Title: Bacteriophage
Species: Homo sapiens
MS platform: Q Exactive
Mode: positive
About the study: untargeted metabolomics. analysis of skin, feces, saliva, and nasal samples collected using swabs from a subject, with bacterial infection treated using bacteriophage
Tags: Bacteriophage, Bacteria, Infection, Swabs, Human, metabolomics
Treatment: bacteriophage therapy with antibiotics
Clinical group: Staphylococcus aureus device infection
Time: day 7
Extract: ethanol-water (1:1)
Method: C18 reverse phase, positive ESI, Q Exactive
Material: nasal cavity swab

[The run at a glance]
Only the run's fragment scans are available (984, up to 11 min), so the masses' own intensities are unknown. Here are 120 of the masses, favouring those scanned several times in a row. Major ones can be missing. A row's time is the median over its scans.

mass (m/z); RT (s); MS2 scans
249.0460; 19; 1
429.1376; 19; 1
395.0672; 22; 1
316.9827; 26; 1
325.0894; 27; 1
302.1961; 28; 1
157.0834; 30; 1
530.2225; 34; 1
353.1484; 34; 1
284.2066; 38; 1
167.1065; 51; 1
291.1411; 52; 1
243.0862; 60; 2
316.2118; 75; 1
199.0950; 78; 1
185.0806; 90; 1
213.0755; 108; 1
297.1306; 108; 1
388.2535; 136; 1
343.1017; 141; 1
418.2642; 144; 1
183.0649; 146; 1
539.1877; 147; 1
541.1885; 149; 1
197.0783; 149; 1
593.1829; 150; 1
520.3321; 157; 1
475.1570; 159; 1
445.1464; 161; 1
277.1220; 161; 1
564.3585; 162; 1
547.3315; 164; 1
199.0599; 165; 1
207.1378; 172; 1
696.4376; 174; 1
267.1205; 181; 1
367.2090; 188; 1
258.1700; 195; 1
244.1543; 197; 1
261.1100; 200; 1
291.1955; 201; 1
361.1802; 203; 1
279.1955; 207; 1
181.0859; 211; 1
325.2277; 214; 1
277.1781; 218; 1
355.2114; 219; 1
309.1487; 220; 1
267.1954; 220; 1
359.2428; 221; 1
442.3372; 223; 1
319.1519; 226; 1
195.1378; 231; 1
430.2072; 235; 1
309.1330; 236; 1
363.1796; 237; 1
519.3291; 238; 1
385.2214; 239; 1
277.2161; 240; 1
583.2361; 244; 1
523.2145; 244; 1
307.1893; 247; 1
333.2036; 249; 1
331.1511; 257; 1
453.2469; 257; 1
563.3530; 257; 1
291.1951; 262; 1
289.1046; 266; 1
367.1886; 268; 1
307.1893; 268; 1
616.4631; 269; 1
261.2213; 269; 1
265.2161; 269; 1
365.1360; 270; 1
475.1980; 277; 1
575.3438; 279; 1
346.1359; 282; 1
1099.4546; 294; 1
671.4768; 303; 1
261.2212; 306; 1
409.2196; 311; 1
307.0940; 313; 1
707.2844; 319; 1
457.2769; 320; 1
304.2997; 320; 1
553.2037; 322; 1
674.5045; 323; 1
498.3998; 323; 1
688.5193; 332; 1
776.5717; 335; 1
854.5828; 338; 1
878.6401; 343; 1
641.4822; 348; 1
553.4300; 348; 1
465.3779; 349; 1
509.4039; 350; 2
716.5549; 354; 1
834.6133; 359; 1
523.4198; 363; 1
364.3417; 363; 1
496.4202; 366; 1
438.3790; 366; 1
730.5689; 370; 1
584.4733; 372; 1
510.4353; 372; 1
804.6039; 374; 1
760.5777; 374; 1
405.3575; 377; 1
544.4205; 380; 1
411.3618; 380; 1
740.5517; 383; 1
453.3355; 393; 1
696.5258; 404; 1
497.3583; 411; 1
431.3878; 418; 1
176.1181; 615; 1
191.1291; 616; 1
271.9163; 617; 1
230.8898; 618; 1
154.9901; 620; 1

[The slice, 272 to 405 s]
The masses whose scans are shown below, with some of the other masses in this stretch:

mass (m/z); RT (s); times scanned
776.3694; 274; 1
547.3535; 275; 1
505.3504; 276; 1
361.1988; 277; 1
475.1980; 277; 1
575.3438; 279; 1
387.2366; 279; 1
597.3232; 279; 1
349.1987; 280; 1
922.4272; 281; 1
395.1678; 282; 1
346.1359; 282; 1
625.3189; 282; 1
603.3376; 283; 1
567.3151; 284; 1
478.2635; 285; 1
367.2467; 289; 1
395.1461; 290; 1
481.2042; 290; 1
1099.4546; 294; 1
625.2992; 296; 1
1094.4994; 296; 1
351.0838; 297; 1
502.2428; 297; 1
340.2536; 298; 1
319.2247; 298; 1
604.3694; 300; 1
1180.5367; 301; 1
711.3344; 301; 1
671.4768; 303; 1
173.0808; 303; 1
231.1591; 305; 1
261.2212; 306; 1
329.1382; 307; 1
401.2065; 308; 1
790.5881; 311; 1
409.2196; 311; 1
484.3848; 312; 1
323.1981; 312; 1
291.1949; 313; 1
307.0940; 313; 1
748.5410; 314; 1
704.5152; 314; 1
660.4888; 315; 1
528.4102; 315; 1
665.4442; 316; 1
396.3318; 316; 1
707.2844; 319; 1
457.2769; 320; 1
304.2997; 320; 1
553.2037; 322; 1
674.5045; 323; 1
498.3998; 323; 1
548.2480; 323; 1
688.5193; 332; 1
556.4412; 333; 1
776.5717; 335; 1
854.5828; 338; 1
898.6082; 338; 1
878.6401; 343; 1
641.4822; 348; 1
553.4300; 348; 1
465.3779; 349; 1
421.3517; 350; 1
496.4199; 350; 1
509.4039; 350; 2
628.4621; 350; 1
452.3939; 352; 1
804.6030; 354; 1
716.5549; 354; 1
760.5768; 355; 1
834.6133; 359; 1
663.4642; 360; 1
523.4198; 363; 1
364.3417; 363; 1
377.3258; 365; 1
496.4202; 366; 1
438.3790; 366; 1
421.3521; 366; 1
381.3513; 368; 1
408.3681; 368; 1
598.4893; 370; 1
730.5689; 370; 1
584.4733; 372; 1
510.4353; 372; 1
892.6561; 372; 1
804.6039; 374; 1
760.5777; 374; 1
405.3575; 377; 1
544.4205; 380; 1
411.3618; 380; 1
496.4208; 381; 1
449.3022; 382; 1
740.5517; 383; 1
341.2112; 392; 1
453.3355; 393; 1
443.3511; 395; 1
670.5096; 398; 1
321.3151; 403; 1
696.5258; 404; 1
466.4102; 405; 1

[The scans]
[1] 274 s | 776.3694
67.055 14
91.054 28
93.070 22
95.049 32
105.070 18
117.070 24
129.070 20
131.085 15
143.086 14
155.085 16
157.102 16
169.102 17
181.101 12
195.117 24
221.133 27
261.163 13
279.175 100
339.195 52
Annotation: Ion C36H58NO17+, likely [M+NH4]+ of C36H54O17; structure open. Confidence 0.85.
Peaks:
- 67.055 C5H7+
- 91.054 C7H7+
- 93.070 C7H9+
- 95.049 C6H7O+
- 105.070 C8H9+
- 117.070 C9H9+
- 129.070 C10H9+
- 131.085 C10H11+
- 143.086 C11H11+
- 155.085 C12H11+
- 157.102 C12H13+
- 169.102 C13H13+
- 181.101 C14H13+
- 195.117 C15H15+
- 221.133 C17H17+
- 261.163 C20H21+
- 279.175 C20H23O+
- 339.195 C22H27O3+

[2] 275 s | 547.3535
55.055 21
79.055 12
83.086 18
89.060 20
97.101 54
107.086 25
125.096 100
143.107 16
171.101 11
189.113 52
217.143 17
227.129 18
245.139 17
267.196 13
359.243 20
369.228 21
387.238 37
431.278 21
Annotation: Low-mass fragments fit 171.101 C9H15O3+, 143.107 C8H15O2+, 125.096 C8H13O+, 107.086 C8H11+, 97.101 C7H13+, 89.060 C4H9O2+, 83.086 C6H11+, 79.055 C6H7+, 55.055 C4H7+.

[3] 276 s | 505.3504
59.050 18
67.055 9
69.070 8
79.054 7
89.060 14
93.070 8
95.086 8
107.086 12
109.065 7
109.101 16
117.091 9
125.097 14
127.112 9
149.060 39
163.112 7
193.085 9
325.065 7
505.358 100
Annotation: Candidate ion formulas, none certain: C30H49O6+ 0.76. Under C30H49O6+: assigned ions: 163.112 C11H15O+, 149.060 C9H9O2+, 127.112 C8H15O+, 125.097 C8H13O+, 117.091 C6H13O2+, 109.101 C8H13+, 109.065 C7H9O+, 107.086 C8H11+, 95.086 C7H11+, 93.070 C7H9+, 79.054 C6H7+, 69.070 C5H9+, 67.055 C5H7+, 59.050 C3H7O+.

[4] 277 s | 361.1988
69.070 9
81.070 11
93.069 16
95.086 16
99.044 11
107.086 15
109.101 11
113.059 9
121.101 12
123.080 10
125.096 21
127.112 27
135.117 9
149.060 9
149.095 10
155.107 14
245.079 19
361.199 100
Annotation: Best ion formula, uncertain: C19H30NaO5+. This scan alone may not settle the call. Confidence 0.71.
Peaks:
- 69.070 C5H9+
- 81.070 C6H9+
- 93.069 C7H9+
- 95.086 C7H11+
- 99.044 C5H7O2+
- 107.086 C8H11+
- 109.101 C8H13+
- 113.059 C6H9O2+
- 121.101 C9H13+
- 123.080 C8H11O+
- 125.096 C8H13O+
- 127.112 C8H15O+
- 135.117 C10H15+
- 149.060 C9H9O2+
- 155.107 C9H15O2+
- 245.079 C12H14NaO4+
- 361.199 C19H30NaO5+ (precursor)

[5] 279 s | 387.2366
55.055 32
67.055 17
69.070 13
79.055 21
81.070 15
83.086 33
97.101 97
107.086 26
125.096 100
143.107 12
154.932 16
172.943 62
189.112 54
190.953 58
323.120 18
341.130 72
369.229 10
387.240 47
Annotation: Ion formula C20H35O7+; adduct and structure open. This scan alone may not settle the call. Confidence 0.93.
Peaks:
- 55.055 C4H7+
- 67.055 C5H7+
- 69.070 C5H9+
- 79.055 C6H7+
- 81.070 C6H9+
- 83.086 C6H11+
- 97.101 C7H13+
- 107.086 C8H11+
- 125.096 C8H13O+
- 143.107 C8H15O2+
- 189.112 C9H17O4+
- 387.240 C20H35O7+ (precursor)

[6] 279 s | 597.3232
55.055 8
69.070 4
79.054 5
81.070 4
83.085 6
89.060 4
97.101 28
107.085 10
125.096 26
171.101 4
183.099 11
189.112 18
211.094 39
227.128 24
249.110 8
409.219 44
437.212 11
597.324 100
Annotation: Best ion formula, uncertain: C29H50NaO11+.
Peaks:
- 55.055 C4H7+
- 69.070 C5H9+
- 79.054 C6H7+
- 81.070 C6H9+
- 83.085 C6H11+
- 89.060 C4H9O2+
- 97.101 C7H13+
- 107.085 C8H11+
- 125.096 C8H13O+
- 171.101 C9H15O3+
- 183.099 C8H16NaO3+
- 189.112 C9H17O4+
- 211.094 C9H16NaO4+
- 227.128 C12H19O4+
- 249.110 C12H18NaO4+
- 409.219 C20H34NaO7+
- 597.324 C29H50NaO11+ (precursor)

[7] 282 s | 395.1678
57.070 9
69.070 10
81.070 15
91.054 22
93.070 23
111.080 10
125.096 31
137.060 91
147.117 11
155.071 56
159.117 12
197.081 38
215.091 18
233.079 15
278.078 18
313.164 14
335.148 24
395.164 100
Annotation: Precursor loses C2H4O2 to 335.148. Low-mass fragments fit 159.117 C12H15+, 155.071 C8H11O3+, 147.117 C11H15+, 137.060 C8H9O2+, 125.096 C8H13O+, 111.080 C7H11O+, 93.070 C7H9+, 91.054 C7H7+, 81.070 C6H9+, 69.070 C5H9+, 57.070 C4H9+. Candidate ion formulas, none certain: C18H28NaO8+ 0.23.

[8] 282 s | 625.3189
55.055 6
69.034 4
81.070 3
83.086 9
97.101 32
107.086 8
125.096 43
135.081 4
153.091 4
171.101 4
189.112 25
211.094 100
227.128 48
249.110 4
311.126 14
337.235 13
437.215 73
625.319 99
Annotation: Best ion formula, uncertain: C30H50NaO12+.
Peaks:
- 55.055 C4H7+
- 83.086 C6H11+
- 97.101 C7H13+
- 107.086 C8H11+
- 125.096 C8H13O+
- 153.091 C9H13O2+
- 171.101 C9H15O3+
- 189.112 C9H17O4+
- 211.094 C9H16NaO4+
- 227.128 C12H19O4+
- 249.110 C12H18NaO4+
- 337.235 C18H34NaO4+
- 437.215 C21H34NaO8+
- 625.319 C30H50NaO12+ (precursor)

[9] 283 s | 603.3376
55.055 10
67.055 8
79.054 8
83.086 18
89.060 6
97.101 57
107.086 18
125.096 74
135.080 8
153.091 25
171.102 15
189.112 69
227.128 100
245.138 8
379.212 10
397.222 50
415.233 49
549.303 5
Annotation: Best ion formula, uncertain: C30H51O12+.
Peaks:
- 55.055 C4H7+
- 67.055 C5H7+
- 79.054 C6H7+
- 83.086 C6H11+
- 89.060 C4H9O2+
- 97.101 C7H13+
- 107.086 C8H11+
- 125.096 C8H13O+
- 135.080 C9H11O+
- 153.091 C9H13O2+
- 171.102 C9H15O3+
- 189.112 C9H17O4+
- 227.128 C12H19O4+
- 245.138 C12H21O5+
- 379.212 C21H31O6+
- 397.222 C21H33O7+
- 415.233 C21H35O8+

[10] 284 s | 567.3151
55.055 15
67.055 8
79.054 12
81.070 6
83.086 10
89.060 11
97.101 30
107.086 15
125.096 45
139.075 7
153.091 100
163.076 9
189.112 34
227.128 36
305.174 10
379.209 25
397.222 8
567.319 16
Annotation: Best ion formula, uncertain: C30H47O10+. This ion alone may not settle the call. Confidence 0.78.
Peaks:
- 55.055 C4H7+
- 67.055 C5H7+
- 79.054 C6H7+
- 81.070 C6H9+
- 83.086 C6H11+
- 89.060 C4H9O2+
- 97.101 C7H13+
- 107.086 C8H11+
- 125.096 C8H13O+
- 139.075 C8H11O2+
- 153.091 C9H13O2+
- 189.112 C9H17O4+
- 227.128 C12H19O4+
- 305.174 C18H25O4+
- 397.222 C21H33O7+
- 567.319 C30H47O10+ (precursor)

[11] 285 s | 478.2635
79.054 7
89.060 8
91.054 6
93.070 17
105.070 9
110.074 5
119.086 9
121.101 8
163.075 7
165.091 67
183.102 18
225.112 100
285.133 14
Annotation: Candidate ion formulas, none certain: C22H40NO10+ 0.64. The first would be C22H36O10 as [M+NH4]+. Under C22H40NO10+: peaks explained: 285.133 C14H21O6+, 225.112 C12H17O4+, 183.102 C10H15O3+, 165.091 C10H13O2+, 163.075 C10H11O2+, 121.101 C9H13+, 119.086 C9H11+, 105.070 C8H9+, 93.070 C7H9+, 91.054 C7H7+, 89.060 C4H9O2+, 79.054 C6H7+.

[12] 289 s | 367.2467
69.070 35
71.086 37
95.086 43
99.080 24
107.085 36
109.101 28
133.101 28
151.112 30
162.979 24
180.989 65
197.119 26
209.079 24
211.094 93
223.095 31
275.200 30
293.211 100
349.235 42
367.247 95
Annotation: Best ion formula, uncertain: C21H35O5+. This scan alone may not settle the call. Confidence 0.77.
Peaks:
- 69.070 C5H9+
- 71.086 C5H11+
- 95.086 C7H11+
- 99.080 C6H11O+
- 107.085 C8H11+
- 109.101 C8H13+
- 133.101 C10H13+
- 151.112 C10H15O+
- 275.200 C18H27O2+ (loss of C3H8O3)
- 293.211 C18H29O3+ (loss of C3H6O2)
- 367.247 C21H35O5+ (precursor)

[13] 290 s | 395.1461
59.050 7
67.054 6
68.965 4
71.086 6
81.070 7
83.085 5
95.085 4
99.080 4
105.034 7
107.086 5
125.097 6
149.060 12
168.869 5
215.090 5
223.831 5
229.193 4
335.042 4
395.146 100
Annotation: Best ion formula, uncertain: C21H24NaO6+. Confidence 0.70.
Peaks:
- 59.050 C3H7O+
- 67.054 C5H7+
- 71.086 C5H11+
- 81.070 C6H9+
- 83.085 C6H11+
- 95.085 C7H11+
- 99.080 C6H11O+
- 105.034 C7H5O+
- 107.086 C8H11+
- 125.097 C8H13O+
- 149.060 C9H9O2+
- 395.146 C21H24NaO6+ (precursor)

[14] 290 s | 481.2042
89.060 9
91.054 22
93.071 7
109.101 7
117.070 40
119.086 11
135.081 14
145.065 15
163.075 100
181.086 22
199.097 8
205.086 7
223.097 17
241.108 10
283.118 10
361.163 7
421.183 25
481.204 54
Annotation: Precursor loses C2H4O2 to 421.183. Low-mass fragments fit 135.081 C9H11O+, 119.086 C9H11+, 117.070 C9H9+, 109.101 C8H13+, 91.054 C7H7+, 89.060 C4H9O2+. Candidate ion formulas, none certain: C22H34NaO10+ 0.24.

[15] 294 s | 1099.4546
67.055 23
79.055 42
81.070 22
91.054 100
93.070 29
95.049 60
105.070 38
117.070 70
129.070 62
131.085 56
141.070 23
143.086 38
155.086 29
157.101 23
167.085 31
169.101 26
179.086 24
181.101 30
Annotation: Low-mass fragments fit 169.101 C13H13+, 157.101 C12H13+, 155.086 C12H11+, 143.086 C11H11+, 141.070 C11H9+, 131.085 C10H11+, 129.070 C10H9+, 117.070 C9H9+, 105.070 C8H9+, 95.049 C6H7O+, 93.070 C7H9+, 91.054 C7H7+, 81.070 C6H9+, 79.055 C6H7+, 67.055 C5H7+.

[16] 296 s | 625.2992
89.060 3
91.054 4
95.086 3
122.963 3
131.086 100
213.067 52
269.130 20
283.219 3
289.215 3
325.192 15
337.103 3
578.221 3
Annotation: Ion C30H50KO11+, likely [M+K]+ of C30H50O11; structure open. This ion alone may not settle the call. Confidence 0.75.
Peaks:
- 131.086 C10H11+
- 213.067 C12H14KO+
- 269.130 C16H22KO+
- 325.192 C20H30KO+

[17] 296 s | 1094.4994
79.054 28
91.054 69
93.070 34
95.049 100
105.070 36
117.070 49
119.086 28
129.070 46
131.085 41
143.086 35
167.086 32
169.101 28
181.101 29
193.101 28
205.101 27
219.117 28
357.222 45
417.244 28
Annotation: Low-mass fragments fit 169.101 C13H13+, 143.086 C11H11+, 131.085 C10H11+, 129.070 C10H9+, 119.086 C9H11+, 117.070 C9H9+, 105.070 C8H9+, 95.049 C6H7O+, 93.070 C7H9+, 91.054 C7H7+, 79.054 C6H7+.

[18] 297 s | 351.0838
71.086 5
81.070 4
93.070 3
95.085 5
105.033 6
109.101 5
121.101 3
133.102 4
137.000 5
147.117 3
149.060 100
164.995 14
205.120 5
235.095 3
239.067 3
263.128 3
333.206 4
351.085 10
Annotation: Best ion formula, uncertain: C18H16NaO6+. Confidence 0.57.
Peaks:
- 95.085 C7H11+
- 105.033 C7H5O+
- 133.102 C10H13+
- 149.060 C9H9O2+
- 351.085 C18H16NaO6+ (precursor)

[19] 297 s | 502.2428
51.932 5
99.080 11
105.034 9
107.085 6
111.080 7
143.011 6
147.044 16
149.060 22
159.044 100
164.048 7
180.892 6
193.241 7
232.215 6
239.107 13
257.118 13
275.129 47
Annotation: Best ion formula, uncertain: C27H36NO8+. This scan alone may not settle the call. Confidence 0.72.
Peaks:
- 99.080 C6H11O+
- 105.034 C7H5O+
- 107.085 C8H11+
- 111.080 C7H11O+
- 147.044 C9H7O2+
- 149.060 C9H9O2+
- 159.044 C10H7O2+
- 239.107 C16H15O2+
- 257.118 C16H17O3+
- 275.129 C16H19O4+

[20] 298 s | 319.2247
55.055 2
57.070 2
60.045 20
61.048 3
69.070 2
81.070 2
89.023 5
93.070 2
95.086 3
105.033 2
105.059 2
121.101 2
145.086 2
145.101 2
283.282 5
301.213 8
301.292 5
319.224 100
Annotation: Ion formula C18H32NaO3+; adduct and structure open. This ion alone may not settle the call.

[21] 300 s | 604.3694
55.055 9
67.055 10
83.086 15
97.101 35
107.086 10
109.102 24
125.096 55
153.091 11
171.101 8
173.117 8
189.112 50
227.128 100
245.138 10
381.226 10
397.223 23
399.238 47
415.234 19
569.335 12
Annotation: Appears at about the same time as scan 16, and together they fit one molecule, C30H50O11, as [M+K]+ there and [M+NH4]+ here. So this ion is probably C30H54NO11+.
Peaks:
- 55.055 C4H7+
- 67.055 C5H7+
- 83.086 C6H11+
- 97.101 C7H13+
- 107.086 C8H11+
- 109.102 C8H13+
- 125.096 C8H13O+
- 153.091 C9H13O2+
- 171.101 C9H15O3+
- 173.117 C9H17O3+
- 189.112 C9H17O4+
- 227.128 C12H19O4+
- 245.138 C12H21O5+
- 381.226 C21H33O6+
- 397.223 C21H33O7+
- 399.238 C21H35O7+
- 415.234 C21H35O8+

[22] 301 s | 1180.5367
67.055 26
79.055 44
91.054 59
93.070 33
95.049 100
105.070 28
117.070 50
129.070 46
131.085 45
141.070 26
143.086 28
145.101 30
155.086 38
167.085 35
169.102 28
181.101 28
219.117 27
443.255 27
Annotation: Low-mass fragments fit 169.102 C13H13+, 155.086 C12H11+, 145.101 C11H13+, 143.086 C11H11+, 141.070 C11H9+, 131.085 C10H11+, 129.070 C10H9+, 117.070 C9H9+, 105.070 C8H9+, 95.049 C6H7O+, 93.070 C7H9+, 91.054 C7H7+, 79.055 C6H7+, 67.055 C5H7+.

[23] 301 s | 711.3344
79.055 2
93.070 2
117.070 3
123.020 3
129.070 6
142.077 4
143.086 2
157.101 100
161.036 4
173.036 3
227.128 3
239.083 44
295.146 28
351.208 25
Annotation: Candidate ion formulas, none certain: C37H52NaO12+ 0.55. The first would be C37H52O12 as [M+Na]+. Under C37H52NaO12+: assigned product ions: 157.101 C12H13+, 129.070 C10H9+.

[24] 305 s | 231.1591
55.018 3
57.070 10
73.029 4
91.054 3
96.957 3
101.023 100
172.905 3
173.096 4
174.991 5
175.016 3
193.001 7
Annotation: Tentatively Dibutyl succinate, CCCCOC(=O)CCC(=O)OCCCC (C12H22O4, [M+H]+). Confidence 0.59. Likely class: Fatty Acyls.
Chance of each structure for C12H22O4 [M+H]+:
- Dibutyl succinate, CCCCOC(=O)CCC(=O)OCCCC 0.59
- bis(2-methylpropyl) 2-methylpropanedioate, CC(C)COC(=O)C(C)C(=O)OCC(C)C 0.04
- none of these 0.37
Peaks:
- 57.070 C4H9+
- 73.029 C3H5O2+
- 101.023 C4H5O3+

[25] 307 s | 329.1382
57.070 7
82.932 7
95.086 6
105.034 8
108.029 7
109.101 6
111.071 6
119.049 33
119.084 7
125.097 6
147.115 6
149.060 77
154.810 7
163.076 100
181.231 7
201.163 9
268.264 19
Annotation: Tentatively 2-(2-benzoyloxyethoxy)ethyl 4-methylbenzoate, Cc1ccc(C(=O)OCCOCCOC(=O)c2ccccc2)cc1 (C19H20O5, [M+H]+). Confidence 0.58. Likely class: Benzene and substituted derivatives.
Chance of each structure for C19H20O5 [M+H]+:
- 2-(2-benzoyloxyethoxy)ethyl 4-methylbenzoate, Cc1ccc(C(=O)OCCOCCOC(=O)c2ccccc2)cc1 0.58
- none of these 0.42
Peaks:
- 57.070 C4H9+
- 95.086 C7H11+
- 105.034 C7H5O+
- 109.101 C8H13+
- 119.049 C8H7O+
- 149.060 C9H9O2+
- 163.076 C10H11O2+

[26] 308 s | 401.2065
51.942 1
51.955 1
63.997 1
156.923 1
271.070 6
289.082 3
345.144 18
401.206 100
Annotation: Precursor loses C4H8 to 345.144. Candidate ion formulas, none certain: C22H29N2O5+ 0.65; C18H35NaO6P+ 0.14. The first would be C22H28N2O5 as [M+H]+. Under C22H29N2O5+: peaks explained: 345.144 C18H21N2O5+, 289.082 C14H13N2O5+, 271.070 C14H11N2O4+.

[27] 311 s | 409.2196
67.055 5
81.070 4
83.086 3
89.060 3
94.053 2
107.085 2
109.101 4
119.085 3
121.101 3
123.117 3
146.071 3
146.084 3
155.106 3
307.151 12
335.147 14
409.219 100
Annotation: Best ion formula, uncertain: C20H34NaO7+. Confidence 0.61.
Peaks:
- 67.055 C5H7+
- 81.070 C6H9+
- 83.086 C6H11+
- 89.060 C4H9O2+
- 107.085 C8H11+
- 109.101 C8H13+
- 119.085 C9H11+
- 121.101 C9H13+
- 123.117 C9H15+
- 155.106 C9H15O2+
- 307.151 C15H24NaO5+
- 335.147 C16H24NaO6+ (loss of C4H10O)
- 409.219 C20H34NaO7+ (precursor)

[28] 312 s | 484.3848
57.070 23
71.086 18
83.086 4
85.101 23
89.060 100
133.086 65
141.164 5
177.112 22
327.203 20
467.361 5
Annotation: [M+NH4]+ of C24H50O8; a weak lead is CCCCCCCCCCOCCOCCOCCOCCOCCOCCOCCO or something close to it. Confidence 0.67. Likely class: Organooxygen compounds.
Peaks:
- 57.070 C4H9+
- 71.086 C5H11+
- 85.101 C6H13+
- 89.060 C4H9O2+
- 133.086 C6H13O3+
- 141.164 C10H21+
- 177.112 C8H17O4+

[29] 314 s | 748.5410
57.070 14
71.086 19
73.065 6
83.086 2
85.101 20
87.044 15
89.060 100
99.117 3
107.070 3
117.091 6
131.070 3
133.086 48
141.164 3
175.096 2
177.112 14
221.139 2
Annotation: [M+NH4]+ of C36H74O14; a weak lead is CCCCCCCCCCOCCOCCOCCOCCOCCOCCOCCOCCOCCOCCOCCOCCOCCO or something close to it. Confidence 0.61.
Peaks:
- 57.070 C4H9+
- 71.086 C5H11+
- 73.065 C4H9O+
- 85.101 C6H13+
- 87.044 C4H7O2+
- 89.060 C4H9O2+
- 117.091 C6H13O2+
- 133.086 C6H13O3+
- 177.112 C8H17O4+

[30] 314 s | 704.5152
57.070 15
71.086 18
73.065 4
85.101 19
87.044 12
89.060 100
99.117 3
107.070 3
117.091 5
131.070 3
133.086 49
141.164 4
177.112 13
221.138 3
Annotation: [M+NH4]+ of C34H70O13; a weak lead is CCCCCCCCCCOCCOCCOCCOCCOCCOCCOCCOCCOCCOCCOCCOCCO or something close to it. Confidence 0.58. Likely class: Organooxygen compounds.
Peaks:
- 57.070 C4H9+
- 71.086 C5H11+
- 73.065 C4H9O+
- 85.101 C6H13+
- 87.044 C4H7O2+
- 89.060 C4H9O2+
- 117.091 C6H13O2+
- 133.086 C6H13O3+
- 177.112 C8H17O4+

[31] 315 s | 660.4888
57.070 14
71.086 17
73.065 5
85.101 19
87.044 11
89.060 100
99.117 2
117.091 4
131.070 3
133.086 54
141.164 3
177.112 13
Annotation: [M+NH4]+ of C32H66O12; a weak lead is CCCCCCCCCCOCCOCCOCCOCCOCCOCCOCCOCCOCCOCCOCCO or something close to it. Confidence 0.61. Likely class: Organooxygen compounds.
Peaks:
- 57.070 C4H9+
- 71.086 C5H11+
- 73.065 C4H9O+
- 85.101 C6H13+
- 87.044 C4H7O2+
- 89.060 C4H9O2+
- 117.091 C6H13O2+
- 133.086 C6H13O3+
- 177.112 C8H17O4+

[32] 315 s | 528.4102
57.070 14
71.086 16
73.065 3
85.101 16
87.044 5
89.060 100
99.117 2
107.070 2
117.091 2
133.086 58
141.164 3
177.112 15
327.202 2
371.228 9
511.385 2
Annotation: Likely CCCCCCCCCCOCCOCCOCCOCCOCCOCCOCCOCCO or a close isomer (C26H54O9, [M+NH4]+). Confidence 0.71.
Peaks:
- 57.070 C4H9+
- 71.086 C5H11+
- 85.101 C6H13+
- 87.044 C4H7O2+
- 89.060 C4H9O2+
- 133.086 C6H13O3+
- 177.112 C8H17O4+
- 371.228 C16H35O9+

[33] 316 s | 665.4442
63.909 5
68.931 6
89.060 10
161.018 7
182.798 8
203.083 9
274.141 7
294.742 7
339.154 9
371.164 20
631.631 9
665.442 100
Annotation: Appears at about the same time as scan 31, and together they fit one molecule, C32H66O12, as [M+NH4]+ there and [M+Na]+ here. So this ion is probably C32H66NaO12+.

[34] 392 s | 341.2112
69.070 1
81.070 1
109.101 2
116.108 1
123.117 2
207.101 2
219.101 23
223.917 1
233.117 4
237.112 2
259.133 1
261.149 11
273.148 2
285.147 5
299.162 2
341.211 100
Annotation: [M+H-H2O]+ of Cannabidiolic acid (C22H30O4); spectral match. C=C(C)C1CCC(C)=CC1c1c(O)cc(CCCCC)c(C(=O)O)c1O. (Benzenoids / Benzene and substituted derivatives).
Peaks:
- 109.101 C8H13+
- 207.101 C12H15O3+
- 219.101 C13H15O3+
- 233.117 C14H17O3+
- 259.133 C16H19O3+ (loss of C6H10)
- 261.149 C16H21O3+ (loss of C6H8)
- 273.148 C17H21O3+ (loss of C5H8)
- 341.211 C22H29O3+ (precursor)

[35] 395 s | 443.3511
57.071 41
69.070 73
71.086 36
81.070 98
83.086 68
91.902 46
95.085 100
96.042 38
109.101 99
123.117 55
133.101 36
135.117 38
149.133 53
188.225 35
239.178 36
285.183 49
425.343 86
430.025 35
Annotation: Ion formula C29H47O3+; adduct and structure open. Confidence 0.98.
Peaks:
- 57.071 C4H9+
- 69.070 C5H9+
- 71.086 C5H11+
- 81.070 C6H9+
- 83.086 C6H11+
- 95.085 C7H11+
- 109.101 C8H13+
- 123.117 C9H15+
- 133.101 C10H13+
- 135.117 C10H15+
- 149.133 C11H17+
- 425.343 C29H45O2+ (loss of H2O)

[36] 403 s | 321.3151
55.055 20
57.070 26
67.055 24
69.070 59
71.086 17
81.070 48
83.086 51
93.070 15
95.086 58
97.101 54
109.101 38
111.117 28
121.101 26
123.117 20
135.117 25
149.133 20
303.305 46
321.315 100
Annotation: Ion formula C22H41O+; adduct and structure open. Confidence 1.00.
Peaks:
- 55.055 C4H7+
- 57.070 C4H9+
- 67.055 C5H7+
- 69.070 C5H9+
- 71.086 C5H11+
- 81.070 C6H9+
- 83.086 C6H11+
- 93.070 C7H9+
- 95.086 C7H11+
- 97.101 C7H13+
- 109.101 C8H13+
- 111.117 C8H15+
- 121.101 C9H13+
- 123.117 C9H15+
- 135.117 C10H15+
- 149.133 C11H17+
- 303.305 C22H39+ (loss of H2O)
- 321.315 C22H41O+ (precursor)

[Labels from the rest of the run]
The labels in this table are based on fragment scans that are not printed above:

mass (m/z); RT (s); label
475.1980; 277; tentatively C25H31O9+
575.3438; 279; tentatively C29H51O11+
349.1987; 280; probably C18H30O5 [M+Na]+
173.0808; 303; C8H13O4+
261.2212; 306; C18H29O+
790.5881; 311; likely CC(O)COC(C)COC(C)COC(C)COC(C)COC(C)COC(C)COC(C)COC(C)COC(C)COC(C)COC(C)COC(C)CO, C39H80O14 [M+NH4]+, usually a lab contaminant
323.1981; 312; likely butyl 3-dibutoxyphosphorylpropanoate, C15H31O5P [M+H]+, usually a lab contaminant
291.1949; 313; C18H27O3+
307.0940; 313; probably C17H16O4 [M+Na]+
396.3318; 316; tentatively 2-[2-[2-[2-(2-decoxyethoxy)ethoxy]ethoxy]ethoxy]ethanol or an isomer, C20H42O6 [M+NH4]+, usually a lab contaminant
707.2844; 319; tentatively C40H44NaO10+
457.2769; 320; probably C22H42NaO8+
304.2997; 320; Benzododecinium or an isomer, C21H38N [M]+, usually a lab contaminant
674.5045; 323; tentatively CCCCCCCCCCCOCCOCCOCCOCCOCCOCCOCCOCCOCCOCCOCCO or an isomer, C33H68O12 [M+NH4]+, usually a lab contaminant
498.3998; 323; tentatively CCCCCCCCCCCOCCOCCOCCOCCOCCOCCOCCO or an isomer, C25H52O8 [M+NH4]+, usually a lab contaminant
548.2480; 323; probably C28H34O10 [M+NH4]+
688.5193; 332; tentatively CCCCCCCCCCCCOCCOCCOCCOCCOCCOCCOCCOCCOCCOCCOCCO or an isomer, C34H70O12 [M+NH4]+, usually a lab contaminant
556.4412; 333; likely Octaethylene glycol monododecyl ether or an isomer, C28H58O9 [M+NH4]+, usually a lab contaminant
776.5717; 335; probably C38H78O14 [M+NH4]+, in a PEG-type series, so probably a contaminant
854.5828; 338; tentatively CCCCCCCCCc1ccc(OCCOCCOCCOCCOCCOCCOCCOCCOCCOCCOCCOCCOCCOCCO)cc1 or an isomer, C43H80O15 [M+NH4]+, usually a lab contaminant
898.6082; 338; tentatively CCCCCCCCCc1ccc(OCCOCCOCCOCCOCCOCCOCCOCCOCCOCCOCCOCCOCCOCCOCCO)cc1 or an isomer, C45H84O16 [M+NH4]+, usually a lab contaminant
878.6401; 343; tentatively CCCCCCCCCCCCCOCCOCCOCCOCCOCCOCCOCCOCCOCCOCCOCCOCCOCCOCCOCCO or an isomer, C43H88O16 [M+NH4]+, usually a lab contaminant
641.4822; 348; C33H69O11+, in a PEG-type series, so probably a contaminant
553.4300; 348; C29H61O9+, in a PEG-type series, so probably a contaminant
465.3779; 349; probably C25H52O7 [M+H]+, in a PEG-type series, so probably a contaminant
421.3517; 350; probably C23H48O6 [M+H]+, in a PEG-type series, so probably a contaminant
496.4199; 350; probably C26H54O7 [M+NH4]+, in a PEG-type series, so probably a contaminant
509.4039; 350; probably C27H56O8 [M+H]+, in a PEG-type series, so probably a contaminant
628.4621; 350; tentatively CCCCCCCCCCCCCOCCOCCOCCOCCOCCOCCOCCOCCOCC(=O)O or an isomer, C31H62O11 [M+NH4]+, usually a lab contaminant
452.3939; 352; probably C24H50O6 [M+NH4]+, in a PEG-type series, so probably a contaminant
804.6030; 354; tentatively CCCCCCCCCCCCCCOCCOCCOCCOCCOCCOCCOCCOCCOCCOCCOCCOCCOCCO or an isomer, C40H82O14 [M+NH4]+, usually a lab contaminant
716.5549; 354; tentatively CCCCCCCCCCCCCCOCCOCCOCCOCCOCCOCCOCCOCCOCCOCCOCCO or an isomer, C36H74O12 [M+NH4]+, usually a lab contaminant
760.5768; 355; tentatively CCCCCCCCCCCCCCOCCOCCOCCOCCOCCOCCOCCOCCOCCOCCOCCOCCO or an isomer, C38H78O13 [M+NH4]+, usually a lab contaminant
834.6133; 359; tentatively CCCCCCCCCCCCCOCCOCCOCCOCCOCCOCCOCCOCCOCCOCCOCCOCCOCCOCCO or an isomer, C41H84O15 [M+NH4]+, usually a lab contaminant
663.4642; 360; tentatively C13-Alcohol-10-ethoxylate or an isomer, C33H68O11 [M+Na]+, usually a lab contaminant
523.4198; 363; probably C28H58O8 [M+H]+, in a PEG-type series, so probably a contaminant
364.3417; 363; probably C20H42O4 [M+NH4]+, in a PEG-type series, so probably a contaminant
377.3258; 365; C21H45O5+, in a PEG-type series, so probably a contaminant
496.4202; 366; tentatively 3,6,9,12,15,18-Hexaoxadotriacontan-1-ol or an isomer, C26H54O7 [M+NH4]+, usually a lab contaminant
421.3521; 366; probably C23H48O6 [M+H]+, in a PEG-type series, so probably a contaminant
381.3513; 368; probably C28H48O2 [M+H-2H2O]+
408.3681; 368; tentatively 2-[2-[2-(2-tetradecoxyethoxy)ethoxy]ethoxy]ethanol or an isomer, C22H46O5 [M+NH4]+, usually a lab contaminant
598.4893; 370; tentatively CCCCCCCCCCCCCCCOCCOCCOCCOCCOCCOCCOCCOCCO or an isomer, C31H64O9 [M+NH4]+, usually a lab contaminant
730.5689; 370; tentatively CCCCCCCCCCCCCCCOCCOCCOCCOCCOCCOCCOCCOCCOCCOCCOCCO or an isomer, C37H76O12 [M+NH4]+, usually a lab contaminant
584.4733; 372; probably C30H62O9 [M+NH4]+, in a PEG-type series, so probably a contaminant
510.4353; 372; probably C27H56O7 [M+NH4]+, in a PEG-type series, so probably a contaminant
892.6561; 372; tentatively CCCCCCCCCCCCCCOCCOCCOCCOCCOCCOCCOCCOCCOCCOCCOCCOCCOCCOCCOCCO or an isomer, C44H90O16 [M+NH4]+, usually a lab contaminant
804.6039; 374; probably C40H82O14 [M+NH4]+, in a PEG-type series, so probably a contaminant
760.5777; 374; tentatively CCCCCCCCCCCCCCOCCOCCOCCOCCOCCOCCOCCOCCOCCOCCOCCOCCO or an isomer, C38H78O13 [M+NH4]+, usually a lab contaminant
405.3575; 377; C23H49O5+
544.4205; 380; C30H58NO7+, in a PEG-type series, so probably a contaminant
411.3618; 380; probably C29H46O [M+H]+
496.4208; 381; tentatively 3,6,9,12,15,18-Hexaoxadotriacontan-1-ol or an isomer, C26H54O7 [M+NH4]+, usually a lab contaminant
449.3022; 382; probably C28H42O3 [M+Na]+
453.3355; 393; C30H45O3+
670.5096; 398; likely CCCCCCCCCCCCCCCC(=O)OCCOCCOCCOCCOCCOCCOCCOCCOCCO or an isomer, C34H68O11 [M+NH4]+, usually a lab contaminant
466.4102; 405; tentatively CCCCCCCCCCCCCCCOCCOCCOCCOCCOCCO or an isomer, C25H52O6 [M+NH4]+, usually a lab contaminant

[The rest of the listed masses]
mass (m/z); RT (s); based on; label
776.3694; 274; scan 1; probably C36H54O17 [M+NH4]+
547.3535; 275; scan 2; unassigned
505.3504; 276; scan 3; unassigned
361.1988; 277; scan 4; tentatively C19H30NaO5+
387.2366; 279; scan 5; probably C20H35O7+
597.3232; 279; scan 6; tentatively C29H50NaO11+
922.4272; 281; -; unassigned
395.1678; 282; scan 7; unassigned
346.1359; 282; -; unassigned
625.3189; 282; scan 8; tentatively C30H50NaO12+
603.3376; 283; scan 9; tentatively C30H51O12+
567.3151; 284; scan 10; tentatively C30H47O10+
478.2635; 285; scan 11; unassigned
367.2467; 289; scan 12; tentatively C21H35O5+
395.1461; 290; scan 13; tentatively C21H24NaO6+
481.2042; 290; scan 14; unassigned
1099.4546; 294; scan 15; unassigned
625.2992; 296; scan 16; probably C30H50O11 [M+K]+
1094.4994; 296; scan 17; unassigned
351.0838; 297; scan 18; tentatively C18H16NaO6+
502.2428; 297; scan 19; tentatively C27H36NO8+
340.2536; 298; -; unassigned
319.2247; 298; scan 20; probably C18H32NaO3+
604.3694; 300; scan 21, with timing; probably [M+NH4]+ of the molecule that gives 625.2992 (C30H50O11)
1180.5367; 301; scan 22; unassigned
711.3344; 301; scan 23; unassigned
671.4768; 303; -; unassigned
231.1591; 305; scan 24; tentatively Dibutyl succinate, C12H22O4 [M+H]+, usually a lab contaminant
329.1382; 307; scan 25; tentatively 2-(2-benzoyloxyethoxy)ethyl 4-methylbenzoate, C19H20O5 [M+H]+, usually a lab contaminant
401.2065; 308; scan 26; unassigned
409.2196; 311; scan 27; tentatively C20H34NaO7+
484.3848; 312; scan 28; tentatively CCCCCCCCCCOCCOCCOCCOCCOCCOCCOCCO or an isomer, C24H50O8 [M+NH4]+, usually a lab contaminant
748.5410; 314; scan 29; tentatively CCCCCCCCCCOCCOCCOCCOCCOCCOCCOCCOCCOCCOCCOCCOCCOCCO or an isomer, C36H74O14 [M+NH4]+, usually a lab contaminant
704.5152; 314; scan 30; tentatively CCCCCCCCCCOCCOCCOCCOCCOCCOCCOCCOCCOCCOCCOCCOCCO or an isomer, C34H70O13 [M+NH4]+, usually a lab contaminant
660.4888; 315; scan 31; tentatively CCCCCCCCCCOCCOCCOCCOCCOCCOCCOCCOCCOCCOCCOCCO or an isomer, C32H66O12 [M+NH4]+, usually a lab contaminant
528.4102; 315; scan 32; likely CCCCCCCCCCOCCOCCOCCOCCOCCOCCOCCOCCO or an isomer, C26H54O9 [M+NH4]+, usually a lab contaminant
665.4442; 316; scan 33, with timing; probably [M+Na]+ of the molecule that gives 660.4888 (tentatively CCCCCCCCCCOCCOCCOCCOCCOCCOCCOCCOCCOCCOCCOCCO or an isomer), usually a lab contaminant
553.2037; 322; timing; probably [M+Na]+ of the molecule that gives 548.2480 (C28H34O10)
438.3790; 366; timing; probably [M+NH4]+ of the molecule that gives 421.3521 (C23H48O6), in a PEG-type series, so probably a contaminant
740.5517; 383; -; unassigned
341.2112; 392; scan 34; putatively Cannabidiolic acid, C22H30O4 [M+H-H2O]+
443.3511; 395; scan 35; C29H47O3+
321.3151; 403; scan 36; C22H41O+
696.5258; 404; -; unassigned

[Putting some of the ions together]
- At 296 s, 2 masses probably come from one molecule, C30H50O11: 625.2992 [M+K]+ and 604.3694 [M+NH4]+.
- At 315 s, 2 masses probably come from one molecule, tentatively CCCCCCCCCCOCCOCCOCCOCCOCCOCCOCCOCCOCCOCCOCCO or an isomer (C32H66O12), usually a lab contaminant: 660.4888 [M+NH4]+ and 665.4442 [M+Na]+.
- At 323 s, 2 masses probably come from one molecule, C28H34O10: 548.2480 [M+NH4]+ and 553.2037 [M+Na]+.
- At 366 s, 2 masses probably come from one molecule, C23H48O6, in a PEG-type series, so probably a contaminant: 421.3521 [M+H]+ and 438.3790 [M+NH4]+.